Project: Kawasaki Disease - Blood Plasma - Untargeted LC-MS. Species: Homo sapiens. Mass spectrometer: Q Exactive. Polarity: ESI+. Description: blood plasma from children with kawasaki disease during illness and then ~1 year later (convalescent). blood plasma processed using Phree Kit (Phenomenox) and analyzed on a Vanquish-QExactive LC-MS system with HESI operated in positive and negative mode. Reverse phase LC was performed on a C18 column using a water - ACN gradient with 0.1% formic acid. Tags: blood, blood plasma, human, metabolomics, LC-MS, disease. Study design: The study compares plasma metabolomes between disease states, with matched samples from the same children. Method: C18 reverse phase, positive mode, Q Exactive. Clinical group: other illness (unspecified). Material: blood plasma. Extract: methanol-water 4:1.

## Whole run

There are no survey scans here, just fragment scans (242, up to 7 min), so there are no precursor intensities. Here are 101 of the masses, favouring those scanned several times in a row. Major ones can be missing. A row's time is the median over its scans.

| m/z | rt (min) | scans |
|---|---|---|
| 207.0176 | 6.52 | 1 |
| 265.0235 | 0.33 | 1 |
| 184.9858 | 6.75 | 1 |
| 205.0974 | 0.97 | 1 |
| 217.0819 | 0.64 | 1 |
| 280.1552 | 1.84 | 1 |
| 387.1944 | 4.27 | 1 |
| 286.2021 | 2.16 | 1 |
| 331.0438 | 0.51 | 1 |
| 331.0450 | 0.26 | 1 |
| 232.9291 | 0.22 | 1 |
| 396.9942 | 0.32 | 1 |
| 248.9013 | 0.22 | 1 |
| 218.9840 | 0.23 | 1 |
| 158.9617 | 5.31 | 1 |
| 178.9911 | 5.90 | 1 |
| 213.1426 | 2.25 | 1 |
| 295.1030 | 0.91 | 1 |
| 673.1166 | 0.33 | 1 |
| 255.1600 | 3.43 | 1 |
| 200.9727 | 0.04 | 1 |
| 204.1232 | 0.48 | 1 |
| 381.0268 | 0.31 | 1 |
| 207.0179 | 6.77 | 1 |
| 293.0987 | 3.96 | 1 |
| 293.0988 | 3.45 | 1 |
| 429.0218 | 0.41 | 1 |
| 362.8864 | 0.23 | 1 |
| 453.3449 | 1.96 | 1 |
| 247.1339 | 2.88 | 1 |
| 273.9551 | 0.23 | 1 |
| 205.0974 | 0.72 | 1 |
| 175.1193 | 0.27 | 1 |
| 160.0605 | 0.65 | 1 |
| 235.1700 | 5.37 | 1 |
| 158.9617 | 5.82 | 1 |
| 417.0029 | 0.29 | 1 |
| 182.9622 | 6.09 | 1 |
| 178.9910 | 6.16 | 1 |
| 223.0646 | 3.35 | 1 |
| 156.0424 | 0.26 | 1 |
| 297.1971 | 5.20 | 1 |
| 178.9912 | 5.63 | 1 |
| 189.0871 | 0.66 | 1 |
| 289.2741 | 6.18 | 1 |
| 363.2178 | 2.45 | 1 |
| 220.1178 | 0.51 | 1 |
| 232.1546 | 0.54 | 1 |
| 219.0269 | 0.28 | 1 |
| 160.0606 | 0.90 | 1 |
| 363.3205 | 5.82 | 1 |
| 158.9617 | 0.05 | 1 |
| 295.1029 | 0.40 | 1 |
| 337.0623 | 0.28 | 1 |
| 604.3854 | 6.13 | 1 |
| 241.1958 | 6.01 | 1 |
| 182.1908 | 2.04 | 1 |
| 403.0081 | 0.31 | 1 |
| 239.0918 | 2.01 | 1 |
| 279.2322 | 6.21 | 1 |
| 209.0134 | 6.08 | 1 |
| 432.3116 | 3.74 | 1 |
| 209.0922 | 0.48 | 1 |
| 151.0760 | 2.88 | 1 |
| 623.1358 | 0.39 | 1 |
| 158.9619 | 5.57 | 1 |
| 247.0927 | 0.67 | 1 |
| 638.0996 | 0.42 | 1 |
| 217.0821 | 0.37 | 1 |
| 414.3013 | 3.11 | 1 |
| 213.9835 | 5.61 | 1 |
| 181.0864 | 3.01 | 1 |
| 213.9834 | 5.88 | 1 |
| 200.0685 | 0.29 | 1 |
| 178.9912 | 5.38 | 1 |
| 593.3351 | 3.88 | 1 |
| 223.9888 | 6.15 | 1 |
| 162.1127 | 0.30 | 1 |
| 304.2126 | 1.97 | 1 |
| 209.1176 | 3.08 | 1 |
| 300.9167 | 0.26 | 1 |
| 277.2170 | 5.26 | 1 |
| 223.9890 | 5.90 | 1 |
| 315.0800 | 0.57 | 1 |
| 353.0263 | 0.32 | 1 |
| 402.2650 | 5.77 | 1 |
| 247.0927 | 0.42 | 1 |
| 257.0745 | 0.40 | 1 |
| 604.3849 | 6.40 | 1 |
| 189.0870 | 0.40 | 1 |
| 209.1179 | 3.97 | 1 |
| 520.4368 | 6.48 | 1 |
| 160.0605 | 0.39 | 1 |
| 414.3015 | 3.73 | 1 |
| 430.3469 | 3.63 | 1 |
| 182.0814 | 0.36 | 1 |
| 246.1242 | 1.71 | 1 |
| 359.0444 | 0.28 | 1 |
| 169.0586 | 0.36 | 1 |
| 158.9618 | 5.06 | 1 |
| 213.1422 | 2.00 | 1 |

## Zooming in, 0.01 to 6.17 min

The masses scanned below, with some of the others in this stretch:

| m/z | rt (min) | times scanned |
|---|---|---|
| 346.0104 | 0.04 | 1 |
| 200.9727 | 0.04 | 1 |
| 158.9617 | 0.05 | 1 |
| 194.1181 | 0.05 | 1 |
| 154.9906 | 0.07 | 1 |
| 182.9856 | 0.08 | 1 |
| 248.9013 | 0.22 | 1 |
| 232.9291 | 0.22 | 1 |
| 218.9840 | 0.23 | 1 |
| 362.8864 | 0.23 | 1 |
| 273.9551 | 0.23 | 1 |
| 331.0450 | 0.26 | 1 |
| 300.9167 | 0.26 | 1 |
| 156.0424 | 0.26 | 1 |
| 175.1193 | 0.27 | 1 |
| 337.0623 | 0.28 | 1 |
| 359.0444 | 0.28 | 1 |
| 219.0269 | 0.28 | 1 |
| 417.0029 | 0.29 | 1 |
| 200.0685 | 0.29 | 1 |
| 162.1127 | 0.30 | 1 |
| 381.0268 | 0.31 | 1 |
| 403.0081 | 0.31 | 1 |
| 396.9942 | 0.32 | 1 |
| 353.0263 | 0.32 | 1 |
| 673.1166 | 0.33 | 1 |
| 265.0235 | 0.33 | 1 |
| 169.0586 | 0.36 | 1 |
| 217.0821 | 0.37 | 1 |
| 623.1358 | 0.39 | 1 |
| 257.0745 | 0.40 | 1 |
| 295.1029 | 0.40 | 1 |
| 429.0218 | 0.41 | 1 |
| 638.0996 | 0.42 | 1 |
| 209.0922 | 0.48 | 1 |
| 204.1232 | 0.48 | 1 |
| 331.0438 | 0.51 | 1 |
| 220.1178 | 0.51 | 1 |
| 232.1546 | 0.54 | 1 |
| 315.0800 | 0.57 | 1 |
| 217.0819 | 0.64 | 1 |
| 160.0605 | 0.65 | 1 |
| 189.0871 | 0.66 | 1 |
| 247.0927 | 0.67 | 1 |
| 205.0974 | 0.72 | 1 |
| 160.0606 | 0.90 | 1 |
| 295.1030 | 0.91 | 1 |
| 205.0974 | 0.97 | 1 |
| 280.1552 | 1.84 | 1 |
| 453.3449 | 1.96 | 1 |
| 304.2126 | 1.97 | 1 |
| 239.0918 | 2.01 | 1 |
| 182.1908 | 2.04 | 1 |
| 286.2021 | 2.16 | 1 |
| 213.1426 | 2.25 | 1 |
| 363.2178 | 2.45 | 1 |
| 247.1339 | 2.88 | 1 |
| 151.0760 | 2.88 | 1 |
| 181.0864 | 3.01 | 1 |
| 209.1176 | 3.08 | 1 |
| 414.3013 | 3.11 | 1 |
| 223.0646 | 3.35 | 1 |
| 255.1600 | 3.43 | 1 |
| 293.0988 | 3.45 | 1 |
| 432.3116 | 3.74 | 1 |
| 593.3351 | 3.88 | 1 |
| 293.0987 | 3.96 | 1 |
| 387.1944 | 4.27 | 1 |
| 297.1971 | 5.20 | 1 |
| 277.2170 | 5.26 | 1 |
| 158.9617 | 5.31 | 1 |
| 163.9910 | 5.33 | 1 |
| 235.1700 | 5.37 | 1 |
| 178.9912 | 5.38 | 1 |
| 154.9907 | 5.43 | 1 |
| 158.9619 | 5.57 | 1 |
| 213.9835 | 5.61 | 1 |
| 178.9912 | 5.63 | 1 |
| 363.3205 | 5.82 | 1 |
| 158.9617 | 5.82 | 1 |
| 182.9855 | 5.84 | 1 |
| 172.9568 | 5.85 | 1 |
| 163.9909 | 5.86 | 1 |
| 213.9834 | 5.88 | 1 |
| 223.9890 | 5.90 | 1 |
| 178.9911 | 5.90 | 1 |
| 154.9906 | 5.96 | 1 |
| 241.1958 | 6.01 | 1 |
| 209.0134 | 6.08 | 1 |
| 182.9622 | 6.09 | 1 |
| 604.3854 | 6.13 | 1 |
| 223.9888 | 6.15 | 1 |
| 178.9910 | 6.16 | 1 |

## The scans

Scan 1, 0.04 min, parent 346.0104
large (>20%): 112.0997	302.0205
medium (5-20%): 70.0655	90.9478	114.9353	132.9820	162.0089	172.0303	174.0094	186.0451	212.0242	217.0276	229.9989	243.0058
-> Neutral losses: CO2 to 302.0205. Small ions: 70.0655 C4H8N+. Commonly read as 70.0655 (proline immonium), though other structures fit.

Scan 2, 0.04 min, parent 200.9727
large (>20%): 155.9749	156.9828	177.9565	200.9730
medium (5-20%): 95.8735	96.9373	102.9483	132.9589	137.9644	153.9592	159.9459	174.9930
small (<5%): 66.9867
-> Reads as inorganic or metal-containing ion. Estimated probability 0.80.

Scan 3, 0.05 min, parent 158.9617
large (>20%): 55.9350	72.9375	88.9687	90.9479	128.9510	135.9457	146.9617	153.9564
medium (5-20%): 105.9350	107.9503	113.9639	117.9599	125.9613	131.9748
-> Reads as salt cluster ion. Estimated probability 0.80.

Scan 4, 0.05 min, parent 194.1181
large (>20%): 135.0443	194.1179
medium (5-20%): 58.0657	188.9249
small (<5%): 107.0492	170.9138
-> Tentatively (4-carboxyphenyl)methyl-trimethylazanium, C[N+](C)(C)Cc1ccc(C(=O)O)cc1 (C11H16NO2, [M]+). Estimated probability 0.57.
Peak assignments:
- 58.0657 C3H8N+
- 107.0492 C7H7O+
- 135.0443 C8H7O2+
- 194.1179 C11H16NO2+ (precursor)
Structure candidates for C11H16NO2 [M]+, most likely first:
- (4-carboxyphenyl)methyl-trimethylazanium, C[N+](C)(C)Cc1ccc(C(=O)O)cc1 0.57
- (3-carboxyphenyl)methyl-trimethylazanium, C[N+](C)(C)Cc1cccc(C(=O)O)c1 0.06
- not listed 0.37

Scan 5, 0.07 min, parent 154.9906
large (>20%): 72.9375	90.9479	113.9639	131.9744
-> Reads as inorganic or metal-containing ion. Estimated probability 0.80.

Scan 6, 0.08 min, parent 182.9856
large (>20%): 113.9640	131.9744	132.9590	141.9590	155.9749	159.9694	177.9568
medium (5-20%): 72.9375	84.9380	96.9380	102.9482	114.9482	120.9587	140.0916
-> Reads as inorganic or metal-containing ion. Estimated probability 0.80.

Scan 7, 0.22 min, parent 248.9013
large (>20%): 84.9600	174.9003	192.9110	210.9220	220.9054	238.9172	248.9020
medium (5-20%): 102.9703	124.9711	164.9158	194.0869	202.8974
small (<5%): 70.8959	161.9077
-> Reads as inorganic or metal-containing ion. Estimated probability 0.80.

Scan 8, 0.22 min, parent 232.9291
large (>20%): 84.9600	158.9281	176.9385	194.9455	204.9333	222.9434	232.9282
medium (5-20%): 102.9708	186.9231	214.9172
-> Reads as inorganic or metal-containing ion. Estimated probability 0.80.

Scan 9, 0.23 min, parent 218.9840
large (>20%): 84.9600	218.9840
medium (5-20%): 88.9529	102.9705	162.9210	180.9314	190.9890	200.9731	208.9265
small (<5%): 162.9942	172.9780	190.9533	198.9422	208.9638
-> Reads as inorganic or metal-containing ion. Estimated probability 0.80.

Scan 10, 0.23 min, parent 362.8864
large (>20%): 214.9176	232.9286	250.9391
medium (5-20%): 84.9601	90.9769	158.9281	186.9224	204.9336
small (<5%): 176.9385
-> Reads as inorganic or metal-containing ion. Estimated probability 0.80.

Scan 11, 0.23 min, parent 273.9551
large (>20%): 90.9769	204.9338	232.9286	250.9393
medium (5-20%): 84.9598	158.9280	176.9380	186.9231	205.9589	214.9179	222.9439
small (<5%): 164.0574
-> Reads as inorganic or metal-containing ion. Estimated probability 0.80.

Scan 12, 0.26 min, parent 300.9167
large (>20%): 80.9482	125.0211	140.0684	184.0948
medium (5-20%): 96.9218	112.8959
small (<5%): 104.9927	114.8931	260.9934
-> Reads as inorganic or metal-containing ion. This scan alone may not settle the call. Estimated probability 0.77.

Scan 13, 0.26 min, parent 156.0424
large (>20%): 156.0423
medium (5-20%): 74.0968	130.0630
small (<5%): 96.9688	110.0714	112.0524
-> Neutral losses: CO2 to 112.0524.

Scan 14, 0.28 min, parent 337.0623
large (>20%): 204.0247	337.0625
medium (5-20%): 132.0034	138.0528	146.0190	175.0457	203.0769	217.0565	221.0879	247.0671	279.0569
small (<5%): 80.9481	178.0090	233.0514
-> Tentative formulas, best first: C9H13N4O10+ 0.11.

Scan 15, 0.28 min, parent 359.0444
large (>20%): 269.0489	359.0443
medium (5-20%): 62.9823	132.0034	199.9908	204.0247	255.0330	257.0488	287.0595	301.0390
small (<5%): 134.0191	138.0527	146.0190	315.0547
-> Tentative formulas, best first: C15H11N4O5S+ 0.22.

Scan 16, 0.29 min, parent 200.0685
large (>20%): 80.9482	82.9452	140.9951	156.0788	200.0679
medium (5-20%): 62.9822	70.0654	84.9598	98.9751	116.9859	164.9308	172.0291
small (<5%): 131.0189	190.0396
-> Composition C7H15KNO3+; not identified further. Another ion of the same compound would help confirm this.

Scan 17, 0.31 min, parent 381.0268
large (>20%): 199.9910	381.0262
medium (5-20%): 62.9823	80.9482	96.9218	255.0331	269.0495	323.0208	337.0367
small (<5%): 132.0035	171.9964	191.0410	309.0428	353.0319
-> Tentative composition C14H10ClF4N2O4+. Estimated probability 0.64.
Peak assignments:
- 171.9964 C7H4ClFNO+
- 191.0410 C10H5F2N2+
- 255.0331 C11H9ClFN2O2+
- 269.0495 C12H9F2NO4+•
- 309.0428 C12H10ClF4N2O+
- 323.0208 C12H8ClF4N2O2+
- 337.0367 C13H10ClF4N2O2+
- 353.0319 C13H10ClF4N2O3+
- 381.0262 C14H10ClF4N2O4+ (precursor)
Structure candidates for C14H9ClF4N2O4 [M+H]+, most likely first:
- flufenpyr, Cc1c(C(F)(F)F)cnn(-c2cc(OCC(=O)O)c(Cl)cc2F)c1=O 0.23
- not listed 0.77

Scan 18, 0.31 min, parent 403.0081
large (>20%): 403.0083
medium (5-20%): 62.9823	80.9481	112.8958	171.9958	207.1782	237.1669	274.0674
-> Reads as inorganic or metal-containing ion. This scan alone may not settle the call. Estimated probability 0.78.

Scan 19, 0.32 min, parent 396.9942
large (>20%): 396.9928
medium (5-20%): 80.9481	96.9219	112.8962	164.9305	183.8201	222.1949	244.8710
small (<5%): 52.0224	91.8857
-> Reads as inorganic or metal-containing ion. Estimated probability 0.65.

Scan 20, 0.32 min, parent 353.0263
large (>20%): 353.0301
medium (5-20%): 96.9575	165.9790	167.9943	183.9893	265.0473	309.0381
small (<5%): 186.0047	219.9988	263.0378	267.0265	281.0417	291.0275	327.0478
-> Probably not a sample metabolite as such: calcium adduct ion, CaC13H12N3O5Na+. Estimated probability 0.70.

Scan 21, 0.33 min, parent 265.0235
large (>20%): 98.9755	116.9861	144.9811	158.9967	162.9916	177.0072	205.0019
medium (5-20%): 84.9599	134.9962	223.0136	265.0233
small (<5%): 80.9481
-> Probably not a sample metabolite as such: calcium adduct ion, CaC7H13O8+. Estimated probability 0.92.

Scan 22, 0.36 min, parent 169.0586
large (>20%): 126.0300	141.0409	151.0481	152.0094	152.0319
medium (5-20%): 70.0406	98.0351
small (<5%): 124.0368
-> [M+Na]+ of C5H10N2O3, probably Glutamine, NC(=O)CCC(N)C(=O)O. Estimated probability 0.85. Class: Carboxylic acids and derivatives.
Peak assignments:
- 124.0368 C4H7NNaO2+
- 151.0481 C5H8N2NaO2+
- 152.0319 C5H7NNaO3+
Structure candidates for C5H10N2O3 [M+Na]+, most likely first:
- Glutamine, NC(=O)CCC(N)C(=O)O 0.85
- not listed 0.15

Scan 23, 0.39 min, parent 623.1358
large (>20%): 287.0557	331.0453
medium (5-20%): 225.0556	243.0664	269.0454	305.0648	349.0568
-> Tentative formulas, best first: C38H23O9+ 0.20.

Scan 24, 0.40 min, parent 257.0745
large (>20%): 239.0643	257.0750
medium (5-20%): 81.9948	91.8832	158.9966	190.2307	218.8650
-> Tentatively Ethylenediaminetriacetic acid, O=C(O)CNCCN(CC(=O)O)CC(=O)O (C8H14N2O6, [M+Na]+). Estimated probability 0.66. Class: Carboxylic acids and derivatives. Another ion of the same compound would help confirm this.
Peak assignments:
- 239.0643 C8H12N2NaO5+
- 257.0750 C8H14N2NaO6+ (precursor)

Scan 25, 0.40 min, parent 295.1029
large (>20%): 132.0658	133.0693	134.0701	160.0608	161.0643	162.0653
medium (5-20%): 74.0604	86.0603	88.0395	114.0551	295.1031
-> Small ions: 132.0658 C5H10NO3+, 114.0551 C5H8NO2+, 88.0395 C3H6NO2+, 86.0603 C4H8NO+, 74.0604 C3H8NO+.

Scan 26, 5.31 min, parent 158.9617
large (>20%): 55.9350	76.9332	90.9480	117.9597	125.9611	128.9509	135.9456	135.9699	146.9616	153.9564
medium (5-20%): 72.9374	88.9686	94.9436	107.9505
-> Reads as salt cluster ion. Estimated probability 0.80.

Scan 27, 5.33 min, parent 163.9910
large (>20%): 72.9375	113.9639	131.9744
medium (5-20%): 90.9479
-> Reads as inorganic or metal-containing ion. Estimated probability 0.80.

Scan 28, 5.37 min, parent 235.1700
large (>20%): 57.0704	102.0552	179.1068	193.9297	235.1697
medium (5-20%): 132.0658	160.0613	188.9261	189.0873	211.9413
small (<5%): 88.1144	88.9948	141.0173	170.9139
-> [M+H]+ of C15H22O2; a weak lead is 3,5-Ditert-butyl-4-hydroxybenzaldehyde, CC(C)(C)c1cc(C=O)cc(C(C)(C)C)c1O or something close to it.

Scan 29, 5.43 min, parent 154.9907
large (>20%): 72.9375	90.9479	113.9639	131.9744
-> Reads as inorganic or metal-containing ion. Estimated probability 0.80.

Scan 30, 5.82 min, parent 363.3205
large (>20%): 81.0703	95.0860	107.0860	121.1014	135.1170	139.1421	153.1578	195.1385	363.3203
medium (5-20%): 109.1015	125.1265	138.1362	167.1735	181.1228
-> Small ions: 135.1170 C10H15+, 121.1014 C9H13+, 109.1015 C8H13+, 107.0860 C8H11+, 95.0860 C7H11+, 81.0703 C6H9+.

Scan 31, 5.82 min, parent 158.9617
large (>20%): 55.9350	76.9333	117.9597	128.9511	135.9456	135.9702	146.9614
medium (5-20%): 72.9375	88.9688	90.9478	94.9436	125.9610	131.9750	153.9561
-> Reads as salt cluster ion. Estimated probability 0.80.

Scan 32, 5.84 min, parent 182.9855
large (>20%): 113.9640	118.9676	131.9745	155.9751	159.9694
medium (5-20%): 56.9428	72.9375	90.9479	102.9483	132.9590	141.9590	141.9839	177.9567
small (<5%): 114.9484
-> Reads as inorganic or metal-containing ion. Estimated probability 0.80.

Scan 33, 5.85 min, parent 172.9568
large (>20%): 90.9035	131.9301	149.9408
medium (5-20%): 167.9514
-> Reads as inorganic or metal-containing ion. Estimated probability 0.80.

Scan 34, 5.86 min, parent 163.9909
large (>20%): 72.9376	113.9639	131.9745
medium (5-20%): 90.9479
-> Reads as inorganic or metal-containing ion. Estimated probability 0.80.

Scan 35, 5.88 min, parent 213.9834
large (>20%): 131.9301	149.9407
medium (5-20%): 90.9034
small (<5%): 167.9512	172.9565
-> Reads as inorganic or metal-containing ion. Estimated probability 0.80.

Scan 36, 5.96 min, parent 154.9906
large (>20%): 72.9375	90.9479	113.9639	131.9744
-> Reads as inorganic or metal-containing ion. Estimated probability 0.80.

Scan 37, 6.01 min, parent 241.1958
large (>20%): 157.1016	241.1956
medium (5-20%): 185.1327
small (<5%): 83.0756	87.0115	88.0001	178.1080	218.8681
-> Tentative composition C18H25+. Estimated probability 0.80.
Peak assignments:
- 157.1016 C12H13+
- 185.1327 C14H17+
- 241.1956 C18H25+ (precursor)

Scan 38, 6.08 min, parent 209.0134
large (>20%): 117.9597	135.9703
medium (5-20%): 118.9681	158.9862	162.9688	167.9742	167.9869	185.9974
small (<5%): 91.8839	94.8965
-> Reads as inorganic or metal-containing ion. Estimated probability 0.80.

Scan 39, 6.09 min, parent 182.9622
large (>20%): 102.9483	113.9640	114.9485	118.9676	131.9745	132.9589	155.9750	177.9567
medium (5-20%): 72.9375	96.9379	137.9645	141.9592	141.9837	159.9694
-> Reads as inorganic or metal-containing ion. Estimated probability 0.80.

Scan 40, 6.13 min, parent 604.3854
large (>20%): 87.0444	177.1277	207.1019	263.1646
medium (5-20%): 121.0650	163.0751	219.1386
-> [M+NH4]+ of C34H50O8, probably Cc1cc(CCC(=O)OCCOCCOCCOC(=O)CCc2cc(C)c(O)c(C(C)(C)C)c2)cc(C(C)(C)C)c1O. Estimated probability 0.85. Class: Benzene and substituted derivatives.
Peak assignments:
- 87.0444 C4H7O2+
- 121.0650 C8H9O+
- 163.0751 C10H11O2+
- 177.1277 C12H17O+ (piece *Cc1cc(C)c(O)c(C(C)(C)C)c1)
- 207.1019 C12H15O3+
- 219.1386 C14H19O2+ (piece *C(=O)CCc1cc(C)c(O)c(C(C)(C)C)c1)
- 263.1646 C16H23O3+ (piece *CCOC(=O)CCc1cc(C)c(O)c(C(C)(C)C)c1)
Structure candidates for C34H50O8 [M+NH4]+, most likely first:
- Cc1cc(CCC(=O)OCCOCCOCCOC(=O)CCc2cc(C)c(O)c(C(C)(C)C)c2)cc(C(C)(C)C)c1O 0.85
- not listed 0.15

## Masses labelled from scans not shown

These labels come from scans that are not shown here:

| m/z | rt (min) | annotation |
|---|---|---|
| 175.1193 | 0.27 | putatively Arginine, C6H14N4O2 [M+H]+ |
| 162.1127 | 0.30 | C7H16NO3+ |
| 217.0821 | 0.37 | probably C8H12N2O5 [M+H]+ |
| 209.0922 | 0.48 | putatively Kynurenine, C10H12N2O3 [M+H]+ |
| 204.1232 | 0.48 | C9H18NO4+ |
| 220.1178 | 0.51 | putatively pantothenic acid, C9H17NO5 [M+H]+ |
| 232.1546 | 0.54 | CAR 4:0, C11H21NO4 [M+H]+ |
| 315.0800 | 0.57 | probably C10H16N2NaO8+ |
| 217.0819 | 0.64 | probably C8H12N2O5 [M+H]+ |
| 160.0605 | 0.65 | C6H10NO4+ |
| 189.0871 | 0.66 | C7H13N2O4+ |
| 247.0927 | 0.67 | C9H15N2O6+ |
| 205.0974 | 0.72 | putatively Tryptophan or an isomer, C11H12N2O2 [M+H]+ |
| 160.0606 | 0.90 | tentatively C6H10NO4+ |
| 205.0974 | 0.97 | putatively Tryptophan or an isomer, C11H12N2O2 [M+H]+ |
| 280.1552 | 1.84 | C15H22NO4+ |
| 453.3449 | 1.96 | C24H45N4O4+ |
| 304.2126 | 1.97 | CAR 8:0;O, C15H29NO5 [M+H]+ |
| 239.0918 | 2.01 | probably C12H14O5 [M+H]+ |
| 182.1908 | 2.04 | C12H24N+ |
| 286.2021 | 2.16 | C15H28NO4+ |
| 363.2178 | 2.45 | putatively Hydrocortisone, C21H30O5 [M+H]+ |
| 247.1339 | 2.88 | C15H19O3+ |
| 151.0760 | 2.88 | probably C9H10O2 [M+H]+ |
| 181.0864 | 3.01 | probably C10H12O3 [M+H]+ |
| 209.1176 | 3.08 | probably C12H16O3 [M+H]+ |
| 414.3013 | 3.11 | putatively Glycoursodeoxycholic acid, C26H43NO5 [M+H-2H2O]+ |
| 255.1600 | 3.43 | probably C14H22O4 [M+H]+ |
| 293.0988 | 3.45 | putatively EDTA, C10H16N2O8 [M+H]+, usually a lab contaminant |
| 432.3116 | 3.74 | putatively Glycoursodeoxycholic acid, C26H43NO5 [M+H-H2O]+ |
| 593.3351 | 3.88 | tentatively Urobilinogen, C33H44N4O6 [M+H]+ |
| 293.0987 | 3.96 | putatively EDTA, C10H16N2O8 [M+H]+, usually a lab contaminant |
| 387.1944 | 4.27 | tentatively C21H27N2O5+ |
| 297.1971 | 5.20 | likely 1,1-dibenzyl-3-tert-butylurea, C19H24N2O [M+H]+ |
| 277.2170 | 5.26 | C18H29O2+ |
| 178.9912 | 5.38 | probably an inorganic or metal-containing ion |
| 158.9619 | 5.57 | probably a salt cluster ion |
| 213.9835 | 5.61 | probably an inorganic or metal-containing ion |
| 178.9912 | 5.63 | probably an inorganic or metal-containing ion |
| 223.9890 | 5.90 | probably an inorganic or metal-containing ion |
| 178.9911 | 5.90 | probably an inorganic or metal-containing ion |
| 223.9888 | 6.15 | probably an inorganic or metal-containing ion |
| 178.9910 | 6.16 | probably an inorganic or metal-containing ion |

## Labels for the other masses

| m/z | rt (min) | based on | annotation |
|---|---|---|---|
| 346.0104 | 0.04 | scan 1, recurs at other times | unknown (perhaps background, or a peak's tail) |
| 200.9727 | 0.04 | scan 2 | probably an inorganic or metal-containing ion |
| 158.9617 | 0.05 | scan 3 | probably a salt cluster ion |
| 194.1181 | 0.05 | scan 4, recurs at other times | tentatively (4-carboxyphenyl)methyl-trimethylazanium, C11H16NO2 [M]+, usually a lab contaminant (perhaps background, or a peak's tail) |
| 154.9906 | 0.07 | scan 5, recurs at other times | probably an inorganic or metal-containing ion (perhaps background, or a peak's tail) |
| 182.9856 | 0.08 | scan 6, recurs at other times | probably an inorganic or metal-containing ion (perhaps background, or a peak's tail) |
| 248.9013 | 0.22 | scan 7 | probably an inorganic or metal-containing ion |
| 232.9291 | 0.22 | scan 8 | probably an inorganic or metal-containing ion |
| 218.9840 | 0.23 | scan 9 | probably an inorganic or metal-containing ion |
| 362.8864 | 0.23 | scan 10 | probably an inorganic or metal-containing ion |
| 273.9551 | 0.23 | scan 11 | probably an inorganic or metal-containing ion |
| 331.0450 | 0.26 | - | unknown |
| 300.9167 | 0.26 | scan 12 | probably an inorganic or metal-containing ion |
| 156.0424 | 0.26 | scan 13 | unknown |
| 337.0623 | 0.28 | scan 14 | unknown |
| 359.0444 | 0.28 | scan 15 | unknown |
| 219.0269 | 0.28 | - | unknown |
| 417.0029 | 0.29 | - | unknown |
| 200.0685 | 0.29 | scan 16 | probably C7H15KNO3+ |
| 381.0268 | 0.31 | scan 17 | tentatively C14H10ClF4N2O4+ |
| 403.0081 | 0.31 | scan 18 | probably an inorganic or metal-containing ion |
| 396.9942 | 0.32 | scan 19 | probably an inorganic or metal-containing ion |
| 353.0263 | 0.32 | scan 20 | probably a calcium adduct ion |
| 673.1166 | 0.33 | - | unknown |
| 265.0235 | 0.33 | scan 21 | probably a calcium adduct ion |
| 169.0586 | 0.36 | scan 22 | likely Glutamine, C5H10N2O3 [M+Na]+ |
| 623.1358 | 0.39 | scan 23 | unknown |
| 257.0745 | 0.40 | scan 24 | tentatively Ethylenediaminetriacetic acid, C8H14N2O6 [M+Na]+ |
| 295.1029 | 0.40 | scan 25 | unknown |
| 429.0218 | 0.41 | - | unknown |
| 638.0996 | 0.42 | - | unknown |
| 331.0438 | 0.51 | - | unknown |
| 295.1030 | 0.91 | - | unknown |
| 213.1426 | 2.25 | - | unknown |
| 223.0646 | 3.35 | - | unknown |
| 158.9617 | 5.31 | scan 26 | probably a salt cluster ion |
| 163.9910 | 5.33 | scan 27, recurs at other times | probably an inorganic or metal-containing ion (perhaps background, or a peak's tail) |
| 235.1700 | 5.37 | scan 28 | tentatively 3,5-Ditert-butyl-4-hydroxybenzaldehyde or an isomer, C15H22O2 [M+H]+, usually a lab contaminant |
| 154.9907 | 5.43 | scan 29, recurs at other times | probably an inorganic or metal-containing ion (perhaps background, or a peak's tail) |
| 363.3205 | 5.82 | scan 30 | unknown |
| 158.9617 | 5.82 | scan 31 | probably a salt cluster ion |
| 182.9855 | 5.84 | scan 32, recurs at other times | probably an inorganic or metal-containing ion (perhaps background, or a peak's tail) |
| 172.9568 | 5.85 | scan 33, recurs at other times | probably an inorganic or metal-containing ion (perhaps background, or a peak's tail) |
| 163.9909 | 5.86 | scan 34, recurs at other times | probably an inorganic or metal-containing ion (perhaps background, or a peak's tail) |
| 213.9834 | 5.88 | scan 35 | probably an inorganic or metal-containing ion |
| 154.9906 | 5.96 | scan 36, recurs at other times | probably an inorganic or metal-containing ion (perhaps background, or a peak's tail) |
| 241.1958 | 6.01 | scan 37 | tentatively C18H25+ |
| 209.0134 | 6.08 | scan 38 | probably an inorganic or metal-containing ion |
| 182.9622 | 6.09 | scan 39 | probably an inorganic or metal-containing ion |
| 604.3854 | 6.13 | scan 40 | likely Cc1cc(CCC(=O)OCCOCCOCCOC(=O)CCc2cc(C)c(O)c(C(C)(C)C)c2)cc(C(C)(C)C)c1O, C34H50O8 [M+NH4]+, usually a lab contaminant |